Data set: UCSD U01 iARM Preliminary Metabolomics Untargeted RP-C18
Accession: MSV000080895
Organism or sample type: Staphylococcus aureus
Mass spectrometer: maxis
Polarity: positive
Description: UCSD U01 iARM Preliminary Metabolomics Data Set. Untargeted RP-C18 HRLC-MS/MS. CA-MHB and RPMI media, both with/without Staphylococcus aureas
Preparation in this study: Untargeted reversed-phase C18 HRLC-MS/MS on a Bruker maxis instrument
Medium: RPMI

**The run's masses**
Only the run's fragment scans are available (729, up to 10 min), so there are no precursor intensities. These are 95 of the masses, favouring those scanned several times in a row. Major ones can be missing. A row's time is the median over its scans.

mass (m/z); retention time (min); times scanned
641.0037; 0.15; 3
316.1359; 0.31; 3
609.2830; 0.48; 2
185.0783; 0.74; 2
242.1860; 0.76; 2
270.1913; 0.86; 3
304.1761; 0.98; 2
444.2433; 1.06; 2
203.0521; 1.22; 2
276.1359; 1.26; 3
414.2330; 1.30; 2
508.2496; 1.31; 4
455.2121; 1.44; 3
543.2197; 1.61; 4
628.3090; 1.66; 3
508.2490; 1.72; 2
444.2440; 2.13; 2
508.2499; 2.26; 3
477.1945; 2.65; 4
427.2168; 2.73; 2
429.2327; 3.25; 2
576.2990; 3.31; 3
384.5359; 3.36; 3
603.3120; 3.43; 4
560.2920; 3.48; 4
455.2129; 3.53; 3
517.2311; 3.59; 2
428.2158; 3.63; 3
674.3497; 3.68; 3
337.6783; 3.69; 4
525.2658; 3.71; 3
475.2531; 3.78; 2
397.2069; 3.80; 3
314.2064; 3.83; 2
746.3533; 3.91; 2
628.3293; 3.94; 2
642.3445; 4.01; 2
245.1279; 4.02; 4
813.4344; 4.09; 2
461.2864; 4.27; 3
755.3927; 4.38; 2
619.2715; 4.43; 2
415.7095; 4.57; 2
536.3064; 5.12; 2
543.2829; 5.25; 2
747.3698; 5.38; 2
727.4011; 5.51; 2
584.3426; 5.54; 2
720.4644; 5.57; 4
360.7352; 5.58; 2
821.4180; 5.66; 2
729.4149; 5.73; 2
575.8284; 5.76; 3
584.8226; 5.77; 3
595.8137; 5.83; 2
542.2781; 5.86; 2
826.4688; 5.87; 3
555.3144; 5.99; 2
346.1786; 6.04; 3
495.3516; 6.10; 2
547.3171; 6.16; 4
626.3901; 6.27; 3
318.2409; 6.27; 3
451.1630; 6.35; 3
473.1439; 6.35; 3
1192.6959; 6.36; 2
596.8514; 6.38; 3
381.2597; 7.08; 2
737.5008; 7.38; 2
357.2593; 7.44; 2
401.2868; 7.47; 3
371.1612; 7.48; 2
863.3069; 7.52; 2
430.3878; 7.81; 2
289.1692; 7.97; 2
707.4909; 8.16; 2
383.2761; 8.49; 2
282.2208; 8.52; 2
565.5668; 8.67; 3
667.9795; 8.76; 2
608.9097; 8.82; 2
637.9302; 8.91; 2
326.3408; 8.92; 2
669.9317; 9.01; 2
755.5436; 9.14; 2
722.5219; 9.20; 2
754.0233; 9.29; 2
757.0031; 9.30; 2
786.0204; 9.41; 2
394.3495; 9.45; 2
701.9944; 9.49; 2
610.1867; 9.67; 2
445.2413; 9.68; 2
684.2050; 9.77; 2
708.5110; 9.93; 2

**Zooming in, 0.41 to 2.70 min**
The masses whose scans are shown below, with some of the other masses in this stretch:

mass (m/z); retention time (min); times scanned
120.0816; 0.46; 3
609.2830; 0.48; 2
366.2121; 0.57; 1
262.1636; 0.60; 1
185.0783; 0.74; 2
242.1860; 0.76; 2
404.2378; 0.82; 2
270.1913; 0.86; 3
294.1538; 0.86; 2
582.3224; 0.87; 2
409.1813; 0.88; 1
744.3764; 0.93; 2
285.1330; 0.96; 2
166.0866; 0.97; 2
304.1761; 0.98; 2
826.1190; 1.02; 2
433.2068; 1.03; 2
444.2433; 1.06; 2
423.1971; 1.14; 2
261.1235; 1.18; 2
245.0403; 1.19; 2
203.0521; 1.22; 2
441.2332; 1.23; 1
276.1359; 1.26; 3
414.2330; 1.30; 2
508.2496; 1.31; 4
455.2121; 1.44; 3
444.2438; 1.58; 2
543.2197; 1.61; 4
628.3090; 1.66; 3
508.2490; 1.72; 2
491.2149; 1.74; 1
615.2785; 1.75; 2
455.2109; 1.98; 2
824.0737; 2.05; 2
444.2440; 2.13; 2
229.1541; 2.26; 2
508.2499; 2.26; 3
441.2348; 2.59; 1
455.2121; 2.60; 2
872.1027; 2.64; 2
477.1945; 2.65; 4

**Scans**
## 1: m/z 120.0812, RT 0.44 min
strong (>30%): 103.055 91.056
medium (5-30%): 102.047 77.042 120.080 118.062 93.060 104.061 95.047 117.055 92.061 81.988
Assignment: Ion formula C8H10N+; adduct and structure open. (p = 1.00).
Annotated peaks: 120.080 C8H10N+ (precursor) | 103.055 C8H7+ (loss of NH3) | 91.056 C7H7+ (loss of CH3N)

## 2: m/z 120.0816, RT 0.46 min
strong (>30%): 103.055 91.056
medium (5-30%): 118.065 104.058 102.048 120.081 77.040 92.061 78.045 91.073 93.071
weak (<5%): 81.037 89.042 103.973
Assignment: Ion formula C8H10N+; adduct and structure open. (p = 0.92).
Annotated peaks: 120.081 C8H10N+ (precursor) | 103.055 C8H7+ (loss of NH3) | 93.071 C7H9+ (loss of HCN) | 91.056 C7H7+ (loss of CH3N) | 77.040 C6H5+ (loss of C2H5N)

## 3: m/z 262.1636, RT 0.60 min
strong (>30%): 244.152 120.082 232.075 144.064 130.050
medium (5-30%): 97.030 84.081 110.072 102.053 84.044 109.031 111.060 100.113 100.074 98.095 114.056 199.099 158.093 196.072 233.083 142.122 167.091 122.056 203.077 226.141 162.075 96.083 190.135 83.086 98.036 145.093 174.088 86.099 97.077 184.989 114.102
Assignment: Best ion formula, uncertain: C12H24NO5+. This scan alone may not settle the call. (p = 0.67).
Annotated peaks: 199.099 C10H15O4+ | 167.091 C6H15O5+ (loss of C6H9N) | 162.075 C6H12NO4+ | 144.064 C6H10NO3+ | 142.122 C8H16NO+ | 130.050 C5H8NO3+ | 120.082 C8H10N+ | 114.056 C5H8NO2+ | 100.113 C6H14N+ | 97.030 C5H5O2+ | 84.081 C5H10N+ | 84.044 C4H6NO+ | 83.086 C6H11+

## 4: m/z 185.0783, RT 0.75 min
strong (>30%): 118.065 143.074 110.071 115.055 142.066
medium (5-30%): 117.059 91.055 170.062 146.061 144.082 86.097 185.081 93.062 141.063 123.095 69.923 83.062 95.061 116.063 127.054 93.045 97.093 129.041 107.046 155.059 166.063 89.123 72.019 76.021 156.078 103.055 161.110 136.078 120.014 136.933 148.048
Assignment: No confident formula. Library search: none.

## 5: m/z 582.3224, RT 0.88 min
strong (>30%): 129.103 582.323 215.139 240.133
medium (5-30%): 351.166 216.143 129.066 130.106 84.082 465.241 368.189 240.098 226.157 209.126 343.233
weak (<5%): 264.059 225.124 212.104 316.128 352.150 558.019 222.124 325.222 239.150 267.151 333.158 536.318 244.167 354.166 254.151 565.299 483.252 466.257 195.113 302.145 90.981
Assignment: C26H44N7O8+; most likely C26H43N7O8 as [M+H]+. No structure assigned. (p = 0.95).
Annotated peaks: 582.323 C26H44N7O8+ (precursor) | 465.241 C22H33N4O7+ | 368.189 C11H26N7O7+ | 226.157 C11H20N3O2+ | 225.124 C11H17N2O3+ | 215.139 C10H19N2O3+ | 212.104 C9H14N3O3+ | 209.126 C6H17N4O4+ | 129.103 C6H13N2O+ | 129.066 C5H9N2O2+ | 84.082 C5H10N+

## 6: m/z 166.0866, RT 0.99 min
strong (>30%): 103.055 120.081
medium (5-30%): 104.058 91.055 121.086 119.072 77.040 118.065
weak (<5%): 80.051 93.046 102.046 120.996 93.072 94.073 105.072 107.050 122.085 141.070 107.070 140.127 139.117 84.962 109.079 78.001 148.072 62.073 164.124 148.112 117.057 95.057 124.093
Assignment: C9H11NO2, [M+H]+: Phenylalanine or an isomer (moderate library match). c1ccc(CC(N)C(=O)O)cc1.
Annotated peaks: 120.081 C8H10N+ (loss of CH2O2) | 118.065 C8H8N+ (loss of CH4O2) | 107.050 C7H7O+ (loss of C2H5NO) | 103.055 C8H7+ (loss of CH5NO2) | 91.055 C7H7+ (loss of C2H5NO2) | 77.040 C6H5+ (loss of C3H7NO2)

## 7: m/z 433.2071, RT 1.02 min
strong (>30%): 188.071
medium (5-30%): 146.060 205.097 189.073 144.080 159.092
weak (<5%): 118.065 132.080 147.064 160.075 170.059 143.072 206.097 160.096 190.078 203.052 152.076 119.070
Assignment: C21H29N4O6+; most likely C21H28N4O6 as [M+H]+. No structure assigned. (p = 0.98).
Annotated peaks: 205.097 C11H13N2O2+ | 188.071 C11H10NO2+ | 159.092 C10H11N2+ | 146.060 C9H8NO+ | 144.080 C10H10N+

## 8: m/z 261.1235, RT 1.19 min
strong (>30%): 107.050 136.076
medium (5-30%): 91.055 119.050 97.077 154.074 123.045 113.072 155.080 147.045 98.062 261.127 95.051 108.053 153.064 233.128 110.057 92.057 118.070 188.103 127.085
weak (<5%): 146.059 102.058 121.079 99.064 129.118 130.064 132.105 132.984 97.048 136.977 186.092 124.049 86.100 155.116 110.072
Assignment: Level 3: C14H16N2O3 | [M+H]+ | cyclo(tyrosyl-prolyl) or isomer | O=C1NC(Cc2ccc(O)cc2)C(=O)N2CCCC12.
Annotated peaks: 261.127 C14H17N2O3+ (precursor) | 233.128 C13H17N2O2+ (loss of CO) | 147.045 C9H7O2+ | 136.076 C8H10NO+ | 119.050 C8H7O+ | 113.072 C5H9N2O+ | 107.050 C7H7O+ | 98.062 C5H8NO+ | 95.051 C6H7O+ | 91.055 C7H7+

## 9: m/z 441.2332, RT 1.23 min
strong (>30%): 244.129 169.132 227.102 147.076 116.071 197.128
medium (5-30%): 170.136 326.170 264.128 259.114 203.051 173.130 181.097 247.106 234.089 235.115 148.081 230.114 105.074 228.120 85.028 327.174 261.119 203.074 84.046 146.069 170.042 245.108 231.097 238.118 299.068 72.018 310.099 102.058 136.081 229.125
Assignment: C20H33N4O7+; most likely C20H32N4O7 as [M+H]+. No structure assigned. This scan alone may not settle the call. (p = 0.93).
Structure candidates for C20H32N4O7 [M+H]+, most likely first: CC(C)C(NC(=O)C1CCCN1)C(=O)NC(CCC(=O)O)C(=O)N1CCCC1C(=O)O (in silico): 0.13 | something else: 0.87
Annotated peaks: 326.170 C15H24N3O5+ | 261.119 C9H17N4O5+ | 245.108 C5H17N4O7+ | 244.129 C10H18N3O4+ | 238.118 C11H16N3O3+ | 235.115 C17H15O+ | 234.089 C11H12N3O3+ | 230.114 C9H16N3O4+ | 229.125 C15H17O2+ | 228.120 C6H18N3O6+ | 197.128 C10H17N2O2+ | 181.097 C9H13N2O2+ | 173.130 C8H17N2O2+ | 147.076 C5H11N2O3+ | 116.071 C5H10NO2+ | 85.028 C4H5O2+ | 84.046 C4H6NO+

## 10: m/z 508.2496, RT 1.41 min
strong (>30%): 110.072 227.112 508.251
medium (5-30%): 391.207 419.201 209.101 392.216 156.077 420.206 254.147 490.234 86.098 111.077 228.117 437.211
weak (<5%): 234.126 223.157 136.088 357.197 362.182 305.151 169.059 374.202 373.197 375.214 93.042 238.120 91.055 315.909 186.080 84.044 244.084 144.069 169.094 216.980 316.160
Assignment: C22H34N7O7+; most likely C22H33N7O7 as [M+H]+. No structure assigned. (p = 0.90).
Structure candidates for C22H33N7O7 [M+H]+, most likely first: CC(C)CC(NC(=O)CNC(=O)C1CCC(=O)N1)C(=O)NC(Cc1cnc[nH]1)C(=O)NC(C)C(=O)O (in silico): 0.07 | CCC(C)C(NC(=O)CNC(=O)C1CCC(=O)N1)C(=O)NC(Cc1cnc[nH]1)C(=O)NC(C)C(=O)O (in silico): 0.05 | something else: 0.88
Annotated peaks: 508.251 C22H34N7O7+ (precursor) | 437.211 C19H29N6O6+ (loss of C3H5NO) | 419.201 C19H27N6O5+ (loss of C3H7NO2) | 305.151 C16H21N2O4+ | 254.147 C7H20N5O5+ | 234.126 C12H16N3O2+ | 156.077 C6H10N3O2+ | 136.088 C7H10N3+ | 110.072 C5H8N3+ | 86.098 C5H12N+

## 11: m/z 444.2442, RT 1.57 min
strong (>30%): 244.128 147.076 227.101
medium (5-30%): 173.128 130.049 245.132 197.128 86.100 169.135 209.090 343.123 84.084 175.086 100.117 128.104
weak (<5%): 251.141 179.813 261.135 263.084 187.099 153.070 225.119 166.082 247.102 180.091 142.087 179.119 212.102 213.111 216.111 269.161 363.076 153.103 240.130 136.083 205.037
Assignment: C19H34N5O7+; most likely C19H33N5O7 as [M+H]+. No structure assigned. (p = 0.94).
Structure candidates for C19H33N5O7 [M+H]+, most likely first: CCC(C)C(NC(=O)C(N)CO)C(=O)N1CCCC1C(=O)NC(CCC(N)=O)C(=O)O (in silico): 0.13 | CC(C)CC(NC(=O)C(N)CO)C(=O)N1CCCC1C(=O)NC(CCC(N)=O)C(=O)O (in silico): 0.06 | something else: 0.81
Annotated peaks: 343.123 C13H19N4O7+ | 261.135 C12H21O6+ | 247.102 C8H15N4O5+ | 225.119 C6H17N4O5+ | 209.090 C5H13N4O5+ | 197.128 C10H17N2O2+ | 175.086 C10H11N2O+ | 173.128 C8H17N2O2+ | 169.135 C9H17N2O+ | 166.082 C4H12N3O4+ | 153.070 C12H9+ | 147.076 C5H11N2O3+ | 130.049 C5H8NO3+

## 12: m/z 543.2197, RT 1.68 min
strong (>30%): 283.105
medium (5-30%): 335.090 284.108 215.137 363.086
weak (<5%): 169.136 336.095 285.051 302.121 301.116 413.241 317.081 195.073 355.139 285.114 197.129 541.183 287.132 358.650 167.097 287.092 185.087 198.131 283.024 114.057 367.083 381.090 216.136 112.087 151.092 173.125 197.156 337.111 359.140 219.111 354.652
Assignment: Ion formula C28H32N4NaO6+; adduct and structure open. (p = 0.98). Likely class: Carboxylic acids and derivatives.
Annotated peaks: 215.137 C8H20N2NaO3+

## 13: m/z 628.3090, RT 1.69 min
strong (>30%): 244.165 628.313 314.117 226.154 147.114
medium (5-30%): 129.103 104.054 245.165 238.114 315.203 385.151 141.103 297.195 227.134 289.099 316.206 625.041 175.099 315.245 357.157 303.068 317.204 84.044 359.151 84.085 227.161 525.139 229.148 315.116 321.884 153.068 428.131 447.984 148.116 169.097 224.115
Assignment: C27H46N7O8S+; most likely C27H45N7O8S as [M+H]+. No structure assigned. (p = 0.91). Likely class: Polypeptides.
Structure candidates for C27H45N7O8S [M+H]+, most likely first: CSCCC(NC(=O)C(C)NC(=O)C1CCC(=O)N1)C(=O)NC(C)C(=O)N1CCCC1C(=O)NC(CCCCN)C(=O)O (in silico): 0.20 | something else: 0.80
Annotated peaks: 628.313 C27H46N7O8S+ (precursor) | 245.165 C15H21N2O+ | 244.165 C11H22N3O3+ | 229.148 C10H21N4S+ | 169.097 C8H13N2O2+ | 153.068 C7H9N2O2+ | 147.114 C6H15N2O2+ | 141.103 C7H13N2O+ | 129.103 C6H13N2O+ | 104.054 C4H10NS+ | 84.044 C4H6NO+

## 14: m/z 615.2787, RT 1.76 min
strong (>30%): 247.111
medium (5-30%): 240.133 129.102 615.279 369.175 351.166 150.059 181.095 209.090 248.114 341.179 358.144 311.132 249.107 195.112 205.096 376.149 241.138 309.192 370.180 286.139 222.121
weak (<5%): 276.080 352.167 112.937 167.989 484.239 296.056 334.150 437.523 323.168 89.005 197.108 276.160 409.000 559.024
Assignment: C26H43N6O9S+; most likely C26H42N6O9S as [M+H]+. No structure assigned. (p = 0.93).
Structure candidates for C26H42N6O9S [M+H]+, most likely first: CSCCC(NC(=O)C1CCCN1C(=O)C(CCC(=O)O)NC(=O)C(CCCCN)NC(=O)C1CCC(=O)N1)C(=O)O (in silico): 0.23 | something else: 0.77
Annotated peaks: 615.279 C26H43N6O9S+ (precursor) | 276.160 C16H22NO3+ | 222.121 C6H16N5O4+ | 209.090 C5H13N4O5+ | 195.112 C10H15N2O2+ | 181.095 C4H13N4O4+ | 150.059 C5H12NO2S+ | 129.102 C6H13N2O+ | 89.005 C3H5OS+

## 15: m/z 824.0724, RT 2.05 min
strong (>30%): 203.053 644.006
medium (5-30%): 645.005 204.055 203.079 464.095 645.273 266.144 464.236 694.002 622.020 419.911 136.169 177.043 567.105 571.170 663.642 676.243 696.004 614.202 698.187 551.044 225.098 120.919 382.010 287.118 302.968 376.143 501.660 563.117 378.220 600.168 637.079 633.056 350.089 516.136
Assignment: Mass differences fit C6H12O6 to 644.006. No confident formula. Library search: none.

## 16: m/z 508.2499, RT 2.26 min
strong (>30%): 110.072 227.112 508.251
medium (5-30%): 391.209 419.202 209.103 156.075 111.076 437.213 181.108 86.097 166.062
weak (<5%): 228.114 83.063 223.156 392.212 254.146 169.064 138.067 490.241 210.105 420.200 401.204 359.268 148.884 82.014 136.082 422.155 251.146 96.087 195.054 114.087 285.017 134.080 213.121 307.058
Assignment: C22H34N7O7+; most likely C22H33N7O7 as [M+H]+. No structure assigned. (p = 0.91).
Structure candidates for C22H33N7O7 [M+H]+, most likely first: CCC(C)C(NC(=O)CNC(=O)C1CCC(=O)N1)C(=O)NC(Cc1cnc[nH]1)C(=O)NC(C)C(=O)O (in silico): 0.21 | something else: 0.79
Annotated peaks: 508.251 C22H34N7O7+ (precursor) | 437.213 C19H29N6O6+ (loss of C3H5NO) | 419.202 C19H27N6O5+ (loss of C3H7NO2) | 391.209 C18H27N6O4+ | 254.146 C7H20N5O5+ | 166.062 C7H8N3O2+ | 110.072 C5H8N3+ | 86.097 C5H12N+

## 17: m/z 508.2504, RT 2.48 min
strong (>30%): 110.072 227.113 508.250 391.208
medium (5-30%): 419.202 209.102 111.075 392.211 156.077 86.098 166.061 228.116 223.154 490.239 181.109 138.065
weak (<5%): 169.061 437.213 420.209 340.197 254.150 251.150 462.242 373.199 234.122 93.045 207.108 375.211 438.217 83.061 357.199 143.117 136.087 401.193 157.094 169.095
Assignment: C22H34N7O7+; most likely C22H33N7O7 as [M+H]+. No structure assigned. (p = 0.92).
Structure candidates for C22H33N7O7 [M+H]+, most likely first: CCC(C)C(NC(=O)CNC(=O)C1CCC(=O)N1)C(=O)NC(Cc1cnc[nH]1)C(=O)NC(C)C(=O)O (in silico): 0.21 | something else: 0.79
Annotated peaks: 508.250 C22H34N7O7+ (precursor) | 490.239 C22H32N7O6+ (loss of H2O) | 419.202 C19H27N6O5+ (loss of C3H7NO2) | 391.208 C18H27N6O4+ | 169.061 C7H9N2O3+ | 166.061 C7H8N3O2+ | 156.077 C6H10N3O2+ | 110.072 C5H8N3+ | 86.098 C5H12N+

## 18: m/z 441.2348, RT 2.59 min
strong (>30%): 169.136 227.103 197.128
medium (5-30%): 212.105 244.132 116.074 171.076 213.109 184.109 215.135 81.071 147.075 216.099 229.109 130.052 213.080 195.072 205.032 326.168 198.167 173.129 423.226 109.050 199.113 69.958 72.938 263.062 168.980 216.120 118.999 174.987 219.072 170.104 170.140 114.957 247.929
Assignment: Best ion formula, uncertain: C20H33N4O7+. The call may need more than this one scan. (p = 0.55).
Annotated peaks: 423.226 C20H31N4O6+ (loss of H2O) | 263.062 C7H11N4O7+ | 227.103 C10H15N2O4+ | 219.072 C6H11N4O5+ | 216.099 C8H14N3O4+ | 213.109 C6H17N2O6+ | 212.105 C9H14N3O3+ | 199.113 C14H15O+ | 197.128 C10H17N2O2+ | 195.072 C4H11N4O5+ | 184.109 C8H14N3O2+ | 174.987 C5H3O7+ | 173.129 C8H17N2O2+ | 171.076 C7H11N2O3+ | 169.136 C9H17N2O+ | 147.075 C5H11N2O3+ | 118.999 C3H3O5+ | 81.071 C6H9+

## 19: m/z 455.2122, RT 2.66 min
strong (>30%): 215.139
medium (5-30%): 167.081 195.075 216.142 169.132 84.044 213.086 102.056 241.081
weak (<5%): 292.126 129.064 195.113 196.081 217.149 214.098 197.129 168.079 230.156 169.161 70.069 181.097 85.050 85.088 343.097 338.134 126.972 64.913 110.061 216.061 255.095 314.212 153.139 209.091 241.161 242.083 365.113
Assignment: C20H31N4O8+; most likely C20H30N4O8 as [M+H]+. No structure assigned. (p = 0.95).
Structure candidates for C20H30N4O8 [M+H]+, most likely first: CC(C)C(NC(=O)C1CCCN1C(=O)C(CCC(=O)O)NC(=O)C1CCC(=O)N1)C(=O)O (in silico): 0.22 | something else: 0.78
Annotated peaks: 215.139 C10H19N2O3+ | 195.075 C9H11N2O3+ | 169.132 C9H17N2O+ | 167.081 C8H11N2O2+ | 102.056 C4H8NO2+ | 84.044 C4H6NO+

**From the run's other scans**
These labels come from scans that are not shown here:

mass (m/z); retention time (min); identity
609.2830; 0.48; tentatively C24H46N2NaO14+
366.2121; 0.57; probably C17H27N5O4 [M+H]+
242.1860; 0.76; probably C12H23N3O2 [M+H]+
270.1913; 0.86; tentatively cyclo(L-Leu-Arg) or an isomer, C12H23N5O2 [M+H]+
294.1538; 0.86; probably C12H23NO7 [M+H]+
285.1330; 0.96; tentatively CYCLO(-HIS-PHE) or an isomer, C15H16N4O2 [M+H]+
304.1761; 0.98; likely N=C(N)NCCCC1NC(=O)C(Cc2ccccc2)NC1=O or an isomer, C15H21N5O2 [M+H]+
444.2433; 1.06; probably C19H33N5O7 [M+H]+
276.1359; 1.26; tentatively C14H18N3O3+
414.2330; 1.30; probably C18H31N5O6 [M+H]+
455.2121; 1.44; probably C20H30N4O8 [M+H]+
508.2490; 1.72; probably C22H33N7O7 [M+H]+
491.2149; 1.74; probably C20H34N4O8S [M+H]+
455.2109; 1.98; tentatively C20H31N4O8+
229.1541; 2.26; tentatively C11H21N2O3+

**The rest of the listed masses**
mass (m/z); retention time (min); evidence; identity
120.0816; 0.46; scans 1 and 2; C8H10N+
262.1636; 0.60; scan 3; tentatively C12H24NO5+
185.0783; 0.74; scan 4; unknown
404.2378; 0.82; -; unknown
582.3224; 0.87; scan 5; probably C26H43N7O8 [M+H]+
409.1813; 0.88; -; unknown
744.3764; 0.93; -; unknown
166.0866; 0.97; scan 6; tentatively Phenylalanine or an isomer, C9H11NO2 [M+H]+
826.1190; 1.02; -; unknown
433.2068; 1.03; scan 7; probably C21H28N4O6 [M+H]+
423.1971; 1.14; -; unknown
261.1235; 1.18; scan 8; tentatively cyclo(tyrosyl-prolyl) or an isomer, C14H16N2O3 [M+H]+
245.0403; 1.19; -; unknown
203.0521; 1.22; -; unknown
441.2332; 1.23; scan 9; probably C20H32N4O7 [M+H]+
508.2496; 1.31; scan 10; probably C22H33N7O7 [M+H]+
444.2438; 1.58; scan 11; probably C19H33N5O7 [M+H]+
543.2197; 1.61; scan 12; C28H32N4NaO6+
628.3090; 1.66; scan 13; probably C27H45N7O8S [M+H]+
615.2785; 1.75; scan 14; probably C26H42N6O9S [M+H]+
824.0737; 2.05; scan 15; unknown
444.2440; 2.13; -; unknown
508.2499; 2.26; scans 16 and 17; probably C22H33N7O7 [M+H]+
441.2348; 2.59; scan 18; tentatively C20H33N4O7+
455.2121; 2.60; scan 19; probably C20H30N4O8 [M+H]+
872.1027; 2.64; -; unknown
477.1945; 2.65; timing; probably [M+Na]+ of the molecule that gives 455.2121 (C20H30N4O8)

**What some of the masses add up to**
- At 2.60 min, 2 masses probably come from one molecule, C20H30N4O8: 455.2121 [M+H]+ and 477.1945 [M+Na]+.